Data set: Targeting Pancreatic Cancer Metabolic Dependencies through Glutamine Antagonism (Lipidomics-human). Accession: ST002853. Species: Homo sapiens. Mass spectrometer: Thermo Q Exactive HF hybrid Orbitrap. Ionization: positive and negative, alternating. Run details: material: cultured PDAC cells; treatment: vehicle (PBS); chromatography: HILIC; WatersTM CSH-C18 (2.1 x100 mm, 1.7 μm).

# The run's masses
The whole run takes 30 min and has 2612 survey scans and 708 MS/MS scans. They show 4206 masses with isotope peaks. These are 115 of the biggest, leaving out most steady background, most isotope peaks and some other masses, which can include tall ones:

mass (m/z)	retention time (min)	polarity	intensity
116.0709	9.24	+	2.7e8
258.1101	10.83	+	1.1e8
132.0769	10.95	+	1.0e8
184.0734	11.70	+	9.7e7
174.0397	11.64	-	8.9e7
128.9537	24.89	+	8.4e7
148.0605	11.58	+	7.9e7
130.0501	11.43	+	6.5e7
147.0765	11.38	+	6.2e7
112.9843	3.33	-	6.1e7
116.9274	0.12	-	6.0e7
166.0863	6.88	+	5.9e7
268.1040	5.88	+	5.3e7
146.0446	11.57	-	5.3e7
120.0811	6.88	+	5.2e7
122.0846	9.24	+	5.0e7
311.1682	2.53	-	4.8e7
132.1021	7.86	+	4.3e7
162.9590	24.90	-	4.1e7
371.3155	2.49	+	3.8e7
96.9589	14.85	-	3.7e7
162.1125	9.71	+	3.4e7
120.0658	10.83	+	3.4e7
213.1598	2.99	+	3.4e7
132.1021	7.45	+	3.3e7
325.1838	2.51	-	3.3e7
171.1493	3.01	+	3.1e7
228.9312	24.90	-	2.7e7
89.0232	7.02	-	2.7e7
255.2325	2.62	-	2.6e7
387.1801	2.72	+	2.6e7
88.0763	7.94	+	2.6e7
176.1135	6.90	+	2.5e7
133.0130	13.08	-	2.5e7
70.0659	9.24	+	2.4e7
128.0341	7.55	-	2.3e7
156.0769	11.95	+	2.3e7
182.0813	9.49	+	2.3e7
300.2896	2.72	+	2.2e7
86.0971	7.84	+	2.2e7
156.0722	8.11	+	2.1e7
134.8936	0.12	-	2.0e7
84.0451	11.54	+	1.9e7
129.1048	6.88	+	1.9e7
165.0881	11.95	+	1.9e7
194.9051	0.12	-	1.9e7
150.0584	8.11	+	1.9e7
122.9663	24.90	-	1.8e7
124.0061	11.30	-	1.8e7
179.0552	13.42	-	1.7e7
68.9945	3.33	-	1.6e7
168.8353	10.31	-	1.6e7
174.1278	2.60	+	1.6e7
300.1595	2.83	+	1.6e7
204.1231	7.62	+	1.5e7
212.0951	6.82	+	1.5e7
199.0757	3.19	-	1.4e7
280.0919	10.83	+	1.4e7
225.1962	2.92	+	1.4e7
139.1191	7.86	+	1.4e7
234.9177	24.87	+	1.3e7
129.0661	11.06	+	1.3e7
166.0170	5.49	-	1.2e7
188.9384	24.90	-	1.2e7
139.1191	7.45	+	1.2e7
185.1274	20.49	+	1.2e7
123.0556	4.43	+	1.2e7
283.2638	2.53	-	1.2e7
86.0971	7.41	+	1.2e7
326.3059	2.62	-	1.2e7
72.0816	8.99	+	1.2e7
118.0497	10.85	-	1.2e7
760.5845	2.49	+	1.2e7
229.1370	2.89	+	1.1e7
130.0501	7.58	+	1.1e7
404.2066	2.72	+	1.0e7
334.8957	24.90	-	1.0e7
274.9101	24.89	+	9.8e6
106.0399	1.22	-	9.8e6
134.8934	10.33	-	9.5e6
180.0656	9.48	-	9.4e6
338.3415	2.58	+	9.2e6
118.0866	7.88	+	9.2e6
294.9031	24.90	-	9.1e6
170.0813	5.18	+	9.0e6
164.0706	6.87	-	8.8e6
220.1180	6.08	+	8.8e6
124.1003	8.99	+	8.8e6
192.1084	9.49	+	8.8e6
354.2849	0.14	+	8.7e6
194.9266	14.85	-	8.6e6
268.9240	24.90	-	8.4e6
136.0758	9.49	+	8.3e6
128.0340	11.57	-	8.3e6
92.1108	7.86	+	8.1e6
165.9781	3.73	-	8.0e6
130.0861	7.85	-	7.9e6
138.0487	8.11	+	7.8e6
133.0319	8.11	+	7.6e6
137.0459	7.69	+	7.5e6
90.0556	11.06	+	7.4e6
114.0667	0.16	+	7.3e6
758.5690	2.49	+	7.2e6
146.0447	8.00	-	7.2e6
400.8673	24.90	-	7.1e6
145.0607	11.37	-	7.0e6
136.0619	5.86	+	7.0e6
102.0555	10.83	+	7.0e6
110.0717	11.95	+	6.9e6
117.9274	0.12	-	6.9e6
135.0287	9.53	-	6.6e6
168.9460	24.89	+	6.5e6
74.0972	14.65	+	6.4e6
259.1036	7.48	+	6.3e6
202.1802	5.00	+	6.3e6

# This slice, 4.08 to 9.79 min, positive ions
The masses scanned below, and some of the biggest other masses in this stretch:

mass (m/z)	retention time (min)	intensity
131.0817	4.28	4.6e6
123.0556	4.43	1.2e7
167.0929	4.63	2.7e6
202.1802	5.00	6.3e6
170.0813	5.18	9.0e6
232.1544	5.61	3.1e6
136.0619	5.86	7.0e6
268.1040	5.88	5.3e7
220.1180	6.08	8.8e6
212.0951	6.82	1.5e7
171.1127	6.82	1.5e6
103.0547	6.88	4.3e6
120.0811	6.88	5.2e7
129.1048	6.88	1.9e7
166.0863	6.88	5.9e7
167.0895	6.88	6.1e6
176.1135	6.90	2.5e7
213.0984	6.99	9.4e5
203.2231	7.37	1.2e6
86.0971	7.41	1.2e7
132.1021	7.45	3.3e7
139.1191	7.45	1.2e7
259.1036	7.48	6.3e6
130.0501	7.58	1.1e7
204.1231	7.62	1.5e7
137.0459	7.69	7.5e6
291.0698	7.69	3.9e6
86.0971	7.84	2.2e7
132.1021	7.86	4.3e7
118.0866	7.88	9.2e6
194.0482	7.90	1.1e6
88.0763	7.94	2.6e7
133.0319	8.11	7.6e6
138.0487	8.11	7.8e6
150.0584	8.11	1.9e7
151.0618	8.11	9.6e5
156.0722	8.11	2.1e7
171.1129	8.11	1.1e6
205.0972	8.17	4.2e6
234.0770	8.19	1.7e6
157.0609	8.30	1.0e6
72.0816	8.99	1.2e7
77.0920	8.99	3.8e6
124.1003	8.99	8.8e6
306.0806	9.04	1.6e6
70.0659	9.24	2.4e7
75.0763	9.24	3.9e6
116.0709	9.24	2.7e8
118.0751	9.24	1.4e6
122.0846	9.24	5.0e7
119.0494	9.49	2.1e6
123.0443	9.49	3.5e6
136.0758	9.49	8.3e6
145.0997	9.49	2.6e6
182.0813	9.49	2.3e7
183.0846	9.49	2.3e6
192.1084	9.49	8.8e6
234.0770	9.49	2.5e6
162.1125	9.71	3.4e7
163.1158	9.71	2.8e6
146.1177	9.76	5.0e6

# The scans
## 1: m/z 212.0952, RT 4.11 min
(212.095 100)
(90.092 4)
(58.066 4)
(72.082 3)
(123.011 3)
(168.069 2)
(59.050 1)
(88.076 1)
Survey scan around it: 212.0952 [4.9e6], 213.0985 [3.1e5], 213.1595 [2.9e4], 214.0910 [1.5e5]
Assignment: The ion is C7H18NO4S+. Class: Organic sulfonic acids and derivatives.
Fragment ions:
- 58.066 C3H8N+
- 59.050 C3H7O+
- 72.082 C4H10N+
- 88.076 C4H10NO+
- 90.092 C4H12NO+
- 123.011 C3H7O3S+
- 168.069 C5H14NO3S+
- 212.095 C7H18NO4S+ (precursor)

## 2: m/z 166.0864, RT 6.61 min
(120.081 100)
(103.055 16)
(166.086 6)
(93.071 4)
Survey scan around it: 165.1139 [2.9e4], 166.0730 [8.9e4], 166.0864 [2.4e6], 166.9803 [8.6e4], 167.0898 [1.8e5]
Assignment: C9H11NO2, seen as [M+H]+; assigned to Phenylalanine, NC(Cc1ccccc1)C(=O)O. Class: Carboxylic acids and derivatives.
Structure candidates for C9H11NO2 [M+H]+, most likely first:
- 94% Phenylalanine, NC(Cc1ccccc1)C(=O)O
- 6% something else
Fragment ions:
- 103.055 C8H7+
- 120.081 C8H10N+ phenylalanine immonium
- 166.086 C9H12NO2+ (precursor)

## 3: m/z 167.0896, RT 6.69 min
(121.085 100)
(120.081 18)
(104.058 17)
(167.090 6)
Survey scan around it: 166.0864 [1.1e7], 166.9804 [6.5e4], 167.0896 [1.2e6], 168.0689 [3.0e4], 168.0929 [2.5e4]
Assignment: The ion is C9H12NO2+. The selected precursor is its M+1 isotope peak.

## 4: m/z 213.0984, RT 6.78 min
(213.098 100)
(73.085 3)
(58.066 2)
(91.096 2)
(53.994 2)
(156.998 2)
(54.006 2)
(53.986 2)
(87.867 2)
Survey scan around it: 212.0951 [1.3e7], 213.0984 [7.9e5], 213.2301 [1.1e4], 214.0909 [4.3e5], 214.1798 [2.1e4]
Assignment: The ion is C7H18NO4S+. The selected precursor is its M+1 isotope peak.

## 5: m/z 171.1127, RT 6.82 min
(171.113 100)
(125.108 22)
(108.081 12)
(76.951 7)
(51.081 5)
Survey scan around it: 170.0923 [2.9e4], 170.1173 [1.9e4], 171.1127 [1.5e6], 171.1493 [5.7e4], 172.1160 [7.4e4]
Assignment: The ion is C8H15N2O2+. Class: Carboxylic acids and derivatives.
Fragment ions:
- 108.081 C7H10N+
- 125.108 C7H13N2+
- 171.113 C8H15N2O2+ (precursor)

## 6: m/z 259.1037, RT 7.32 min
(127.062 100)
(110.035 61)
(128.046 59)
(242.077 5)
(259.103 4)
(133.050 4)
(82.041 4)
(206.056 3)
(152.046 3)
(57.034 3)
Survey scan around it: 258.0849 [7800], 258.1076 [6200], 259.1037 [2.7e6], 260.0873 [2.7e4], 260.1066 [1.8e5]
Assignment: [M+H]+, C9H14N4O5, N=C(O)c1ncn(C2OC(CO)C(O)C2O)c1N, Acadesine [level 2]. Belongs to Nucleosides, nucleotides, and analogues / Imidazole ribonucleosides and ribonucleotides.
Fragment ions:
- 57.034 C3H5O+
- 82.041 C3H4N3+
- 110.035 C4H4N3O+
- 127.062 C4H7N4O+
- 128.046 C4H6N3O2+
- 133.050 C5H9O4+
- 152.046 C6H6N3O2+
- 206.056 C9H8N3O3+
- 242.077 C9H12N3O5+
- 259.103 C9H15N4O5+ (precursor)

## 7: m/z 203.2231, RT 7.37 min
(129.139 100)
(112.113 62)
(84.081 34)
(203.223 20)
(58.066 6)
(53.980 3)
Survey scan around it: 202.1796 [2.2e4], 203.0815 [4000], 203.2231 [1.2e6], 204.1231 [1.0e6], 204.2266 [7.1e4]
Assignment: C10H26N4, seen as [M+H]+; assigned to Spermine, NCCCNCCCCNCCCN. Class: Organonitrogen compounds.
Structure candidates for C10H26N4 [M+H]+, most likely first:
- 92% Spermine, NCCCNCCCCNCCCN
- 8% something else
Fragment ions:
- 58.066 C3H8N+
- 84.081 C5H10N+
- 129.139 C7H17N2+
- 203.223 C10H27N4+ (precursor)

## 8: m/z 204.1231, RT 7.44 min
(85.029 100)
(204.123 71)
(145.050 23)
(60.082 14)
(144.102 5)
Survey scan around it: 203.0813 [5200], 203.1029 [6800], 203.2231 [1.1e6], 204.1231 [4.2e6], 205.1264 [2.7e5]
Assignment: Putatively Acetylcarnitine (C9H17NO4, [M+H]+): CC(=O)OC(CC(=O)[O-])C[N+](C)(C)C. Class: Fatty Acyls.
Fragment ions:
- 60.082 C3H10N+ protonated trimethylamine
- 85.029 C4H5O2+ acylcarnitine marker
- 144.102 C7H14NO2+
- 145.050 C6H9O4+
- 204.123 C9H18NO4+ (precursor)

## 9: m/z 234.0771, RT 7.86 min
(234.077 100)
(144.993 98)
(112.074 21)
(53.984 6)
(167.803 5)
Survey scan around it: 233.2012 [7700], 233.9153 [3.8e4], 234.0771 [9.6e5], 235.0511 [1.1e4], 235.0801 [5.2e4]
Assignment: Ion formula probably C7H17NNaO4S+. Class: Organic sulfonic acids and derivatives.
Structure candidates for C7H17NO4S [M+Na]+, most likely first:
- 12% C[N+](C)(CCO)CCCS(=O)(=O)[O-]
- 88% something else
Fragment ions:
- 112.074 C4H11NNaO+
- 144.993 C3H6NaO3S+
- 234.077 C7H17NNaO4S+ (precursor)

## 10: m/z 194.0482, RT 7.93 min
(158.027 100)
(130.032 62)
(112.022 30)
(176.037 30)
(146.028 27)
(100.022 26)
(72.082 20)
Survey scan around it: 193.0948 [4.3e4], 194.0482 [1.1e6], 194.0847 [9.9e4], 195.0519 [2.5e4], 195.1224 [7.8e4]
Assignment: C6H12NO4S+; most likely C6H11NO4S as [M+H]+. No structure assigned. Class: Carboxylic acids and derivatives.
Structure candidates for C6H11NO4S [M+H]+, most likely first:
- 15% 2-(1,2-dihydroxyethyl)-1,3-thiazolidine-4-carboxylic acid, O=C(O)C1CSC(C(O)CO)N1
- 3% O=C(O)C1CSC(O)C(CO)N1 (in silico)
- 82% something else
Fragment ions:
- 72.082 C4H10N+
- 100.022 C4H6NS+
- 112.022 C5H6NS+
- 130.032 C5H8NOS+
- 146.028 C5H8NO2S+
- 158.027 C6H8NO2S+

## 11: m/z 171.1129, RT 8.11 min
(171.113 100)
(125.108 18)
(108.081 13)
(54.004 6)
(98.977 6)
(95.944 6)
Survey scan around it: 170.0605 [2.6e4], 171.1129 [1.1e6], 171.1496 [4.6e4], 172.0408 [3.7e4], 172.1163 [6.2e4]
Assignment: The ion is C8H15N2O2+. Class: Carboxylic acids and derivatives.
Fragment ions:
- 108.081 C7H10N+
- 125.108 C7H13N2+
- 171.113 C8H15N2O2+ (precursor)

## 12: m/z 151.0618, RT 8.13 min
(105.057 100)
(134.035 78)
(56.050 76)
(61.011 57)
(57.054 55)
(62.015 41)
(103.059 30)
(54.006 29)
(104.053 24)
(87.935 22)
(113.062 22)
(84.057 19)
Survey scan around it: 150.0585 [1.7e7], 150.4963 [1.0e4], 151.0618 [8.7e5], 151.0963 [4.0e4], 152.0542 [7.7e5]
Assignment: The ion is C5H12NO2S+. The selected precursor is its M+1 isotope peak.

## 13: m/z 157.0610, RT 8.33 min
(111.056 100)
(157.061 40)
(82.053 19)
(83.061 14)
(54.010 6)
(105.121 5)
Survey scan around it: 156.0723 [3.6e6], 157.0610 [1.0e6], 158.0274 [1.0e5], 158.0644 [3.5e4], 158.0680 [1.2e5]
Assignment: [M+H]+ of C6H8N2O3, probably O=C(O)C(O)Cc1c[nH]cn1. Class: Azoles.
Structure candidates for C6H8N2O3 [M+H]+, most likely first:
- 80% O=C(O)C(O)Cc1c[nH]cn1
- 20% something else
Fragment ions:
- 83.061 C4H7N2+
- 111.056 C5H7N2O+
- 157.061 C6H9N2O3+ (precursor)

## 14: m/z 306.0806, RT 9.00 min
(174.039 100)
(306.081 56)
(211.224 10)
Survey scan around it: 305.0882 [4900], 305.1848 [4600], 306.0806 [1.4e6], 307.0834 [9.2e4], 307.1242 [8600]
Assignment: Mass differences fit C5H8O4 to 174.039. Candidate ion formulas, none certain: C9H17NNaO9+, score 0.12.

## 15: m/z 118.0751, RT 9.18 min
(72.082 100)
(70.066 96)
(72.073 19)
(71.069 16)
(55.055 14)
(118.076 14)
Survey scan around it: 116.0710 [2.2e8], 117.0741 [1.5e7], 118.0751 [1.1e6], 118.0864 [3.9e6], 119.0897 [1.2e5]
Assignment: Unassigned. The spectrum may be mixed.

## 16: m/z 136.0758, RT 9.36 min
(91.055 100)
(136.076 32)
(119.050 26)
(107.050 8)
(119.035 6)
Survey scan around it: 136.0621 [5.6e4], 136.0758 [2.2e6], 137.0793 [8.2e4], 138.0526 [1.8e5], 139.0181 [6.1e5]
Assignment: The ion is C8H10NO+. Possibly formed in the source.
Fragment ions:
- 91.055 C7H7+
- 107.050 C7H7O+
- 119.050 C8H7O+
- 136.076 C8H10NO+ (precursor)

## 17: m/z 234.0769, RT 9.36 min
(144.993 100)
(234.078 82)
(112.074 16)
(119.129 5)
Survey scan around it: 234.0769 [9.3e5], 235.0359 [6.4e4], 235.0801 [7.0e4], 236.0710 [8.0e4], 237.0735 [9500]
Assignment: Ion formula probably C7H17NNaO4S+.
Structure candidates for C7H17NO4S [M+Na]+, most likely first:
- 12% C[N+](C)(CCO)CCCS(=O)(=O)[O-]
- 88% something else
Fragment ions:
- 112.074 C4H11NNaO+
- 144.993 C3H6NaO3S+
- 234.078 C7H17NNaO4S+ (precursor)

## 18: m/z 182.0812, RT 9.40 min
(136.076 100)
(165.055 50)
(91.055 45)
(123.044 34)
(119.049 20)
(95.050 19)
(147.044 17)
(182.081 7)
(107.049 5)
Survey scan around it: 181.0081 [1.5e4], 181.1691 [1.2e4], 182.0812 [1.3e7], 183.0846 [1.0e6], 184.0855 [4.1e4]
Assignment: Tyrosine, C9H11NO3, [M+H]+, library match (level 2). SMILES NC(Cc1ccc(O)cc1)C(=O)O. Belongs to Organic acids and derivatives > Carboxylic acids and derivatives.
Fragment ions:
- 91.055 C7H7+
- 95.050 C6H7O+
- 107.049 C7H7O+
- 119.049 C8H7O+
- 123.044 C7H7O2+
- 136.076 C8H10NO+
- 147.044 C9H7O2+
- 165.055 C9H9O3+
- 182.081 C9H12NO3+ (precursor)

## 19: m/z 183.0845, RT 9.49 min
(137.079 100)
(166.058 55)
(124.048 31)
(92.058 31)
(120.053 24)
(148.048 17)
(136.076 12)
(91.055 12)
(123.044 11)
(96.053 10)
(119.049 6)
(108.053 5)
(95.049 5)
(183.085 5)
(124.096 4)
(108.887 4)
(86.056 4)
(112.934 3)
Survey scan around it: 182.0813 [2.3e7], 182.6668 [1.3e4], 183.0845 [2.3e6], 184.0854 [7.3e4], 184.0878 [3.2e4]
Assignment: The ion is C9H12NO3+. The selected precursor is its M+1 isotope peak.

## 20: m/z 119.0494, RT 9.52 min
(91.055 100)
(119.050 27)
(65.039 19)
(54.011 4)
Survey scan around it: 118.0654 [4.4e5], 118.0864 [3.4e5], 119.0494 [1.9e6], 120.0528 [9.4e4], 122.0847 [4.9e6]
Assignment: Elutes with scan 18, whose fragments include this mass, so it may be a piece broken off in the ion source. Going by this scan only: Ion formula probably C8H7O+.
Structure candidates, most likely first:
- 24% Phenylacetic acid, O=C(O)Cc1ccccc1 as [M+H-H2O]+
- 8% Benzofuran, c1ccc2occc2c1 as [M+H]+
- 68% something else
Fragment ions:
- 65.039 C5H5+
- 91.055 C7H7+
- 119.050 C8H7O+ (precursor)

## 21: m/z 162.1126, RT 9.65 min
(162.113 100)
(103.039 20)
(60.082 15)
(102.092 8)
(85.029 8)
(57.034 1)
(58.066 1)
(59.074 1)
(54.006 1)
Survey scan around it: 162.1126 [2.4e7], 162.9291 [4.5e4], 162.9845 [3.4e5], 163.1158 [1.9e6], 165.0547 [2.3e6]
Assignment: The ion is C7H16NO3+.
Fragment ions:
- 57.034 C3H5O+
- 58.066 C3H8N+
- 60.082 C3H10N+
- 85.029 C4H5O2+
- 102.092 C5H12NO+
- 103.039 C4H7O3+
- 162.113 C7H16NO3+ (precursor)

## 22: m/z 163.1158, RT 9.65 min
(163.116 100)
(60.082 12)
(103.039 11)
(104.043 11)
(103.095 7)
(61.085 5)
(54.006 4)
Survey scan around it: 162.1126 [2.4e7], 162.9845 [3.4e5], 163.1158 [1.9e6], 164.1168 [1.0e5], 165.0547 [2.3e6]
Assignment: The ion is C7H16NO3+. The selected precursor is its M+1 isotope peak.

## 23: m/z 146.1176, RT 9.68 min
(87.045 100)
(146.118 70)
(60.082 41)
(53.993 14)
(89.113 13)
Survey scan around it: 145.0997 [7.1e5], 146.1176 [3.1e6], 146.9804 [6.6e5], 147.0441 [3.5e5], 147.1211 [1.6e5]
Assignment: The ion is C7H16NO2+.
Fragment ions:
- 60.082 C3H10N+
- 87.045 C4H7O2+
- 146.118 C7H16NO2+ (precursor)

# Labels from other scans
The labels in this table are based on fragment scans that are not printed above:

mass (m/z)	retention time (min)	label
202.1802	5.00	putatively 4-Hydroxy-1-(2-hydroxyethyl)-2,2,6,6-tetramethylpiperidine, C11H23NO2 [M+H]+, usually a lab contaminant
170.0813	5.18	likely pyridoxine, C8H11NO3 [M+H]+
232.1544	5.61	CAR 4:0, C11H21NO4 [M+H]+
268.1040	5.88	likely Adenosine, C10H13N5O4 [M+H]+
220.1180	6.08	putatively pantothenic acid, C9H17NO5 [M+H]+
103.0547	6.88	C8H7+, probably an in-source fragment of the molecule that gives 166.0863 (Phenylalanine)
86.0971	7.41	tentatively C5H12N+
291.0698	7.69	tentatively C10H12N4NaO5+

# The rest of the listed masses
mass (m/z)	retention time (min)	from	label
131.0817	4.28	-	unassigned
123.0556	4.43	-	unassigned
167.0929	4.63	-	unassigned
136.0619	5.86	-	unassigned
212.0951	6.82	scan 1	C7H18NO4S+
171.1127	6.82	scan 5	C8H15N2O2+
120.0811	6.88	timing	probably an in-source fragment of the molecule that gives 166.0863 (Phenylalanine)
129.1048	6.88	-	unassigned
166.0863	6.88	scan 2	Phenylalanine, C9H11NO2 [M+H]+
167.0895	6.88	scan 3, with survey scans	probably an isotope peak of 166.0863
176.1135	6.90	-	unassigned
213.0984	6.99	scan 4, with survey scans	probably an isotope peak of 212.0951
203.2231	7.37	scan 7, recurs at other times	Spermine, C10H26N4 [M+H]+ (perhaps background, or a peak's tail)
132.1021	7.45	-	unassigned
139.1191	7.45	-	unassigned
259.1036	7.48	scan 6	putatively Acadesine, C9H14N4O5 [M+H]+
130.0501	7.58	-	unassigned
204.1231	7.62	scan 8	putatively Acetylcarnitine, C9H17NO4 [M+H]+
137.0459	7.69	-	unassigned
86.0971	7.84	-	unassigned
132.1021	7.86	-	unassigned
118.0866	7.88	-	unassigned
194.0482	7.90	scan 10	probably C6H11NO4S [M+H]+
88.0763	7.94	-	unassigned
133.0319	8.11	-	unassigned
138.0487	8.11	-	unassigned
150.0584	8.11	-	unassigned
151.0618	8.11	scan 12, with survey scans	probably an isotope peak of 150.0584
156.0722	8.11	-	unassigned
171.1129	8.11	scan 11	C8H15N2O2+
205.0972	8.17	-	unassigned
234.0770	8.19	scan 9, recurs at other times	tentatively C7H17NNaO4S+ (perhaps background, or a peak's tail)
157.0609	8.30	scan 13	likely O=C(O)C(O)Cc1c[nH]cn1, C6H8N2O3 [M+H]+
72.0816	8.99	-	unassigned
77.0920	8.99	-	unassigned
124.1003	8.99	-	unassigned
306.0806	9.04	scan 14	unassigned
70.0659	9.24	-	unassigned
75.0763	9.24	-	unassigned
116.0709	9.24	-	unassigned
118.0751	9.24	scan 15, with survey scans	probably an isotope peak of 116.0709
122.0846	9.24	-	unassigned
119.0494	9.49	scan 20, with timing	C8H7O+, probably an in-source fragment of the molecule that gives 182.0813 (putatively Tyrosine)
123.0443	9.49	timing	probably an in-source fragment of the molecule that gives 182.0813 (putatively Tyrosine)
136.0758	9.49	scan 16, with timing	C8H10NO+, probably an in-source fragment of the molecule that gives 182.0813 (putatively Tyrosine)
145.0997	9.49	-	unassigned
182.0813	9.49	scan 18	putatively Tyrosine, C9H11NO3 [M+H]+
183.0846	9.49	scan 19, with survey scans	probably an isotope peak of 182.0813
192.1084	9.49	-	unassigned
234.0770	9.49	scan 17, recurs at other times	tentatively C7H17NNaO4S+ (perhaps background, or a peak's tail)
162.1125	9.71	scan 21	C7H16NO3+
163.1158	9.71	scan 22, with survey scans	probably an isotope peak of 162.1125
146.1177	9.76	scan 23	C7H16NO2+

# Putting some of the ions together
- At 6.88 min, 3 masses probably come from one molecule, Phenylalanine (C9H11NO2): 166.0863 [M+H]+, 103.0547 fragment and 120.0811 fragment.
- At 9.49 min, 4 masses probably come from one molecule, putatively Tyrosine (C9H11NO3): 182.0813 [M+H]+, 119.0494 fragment, 123.0443 fragment and 136.0758 fragment.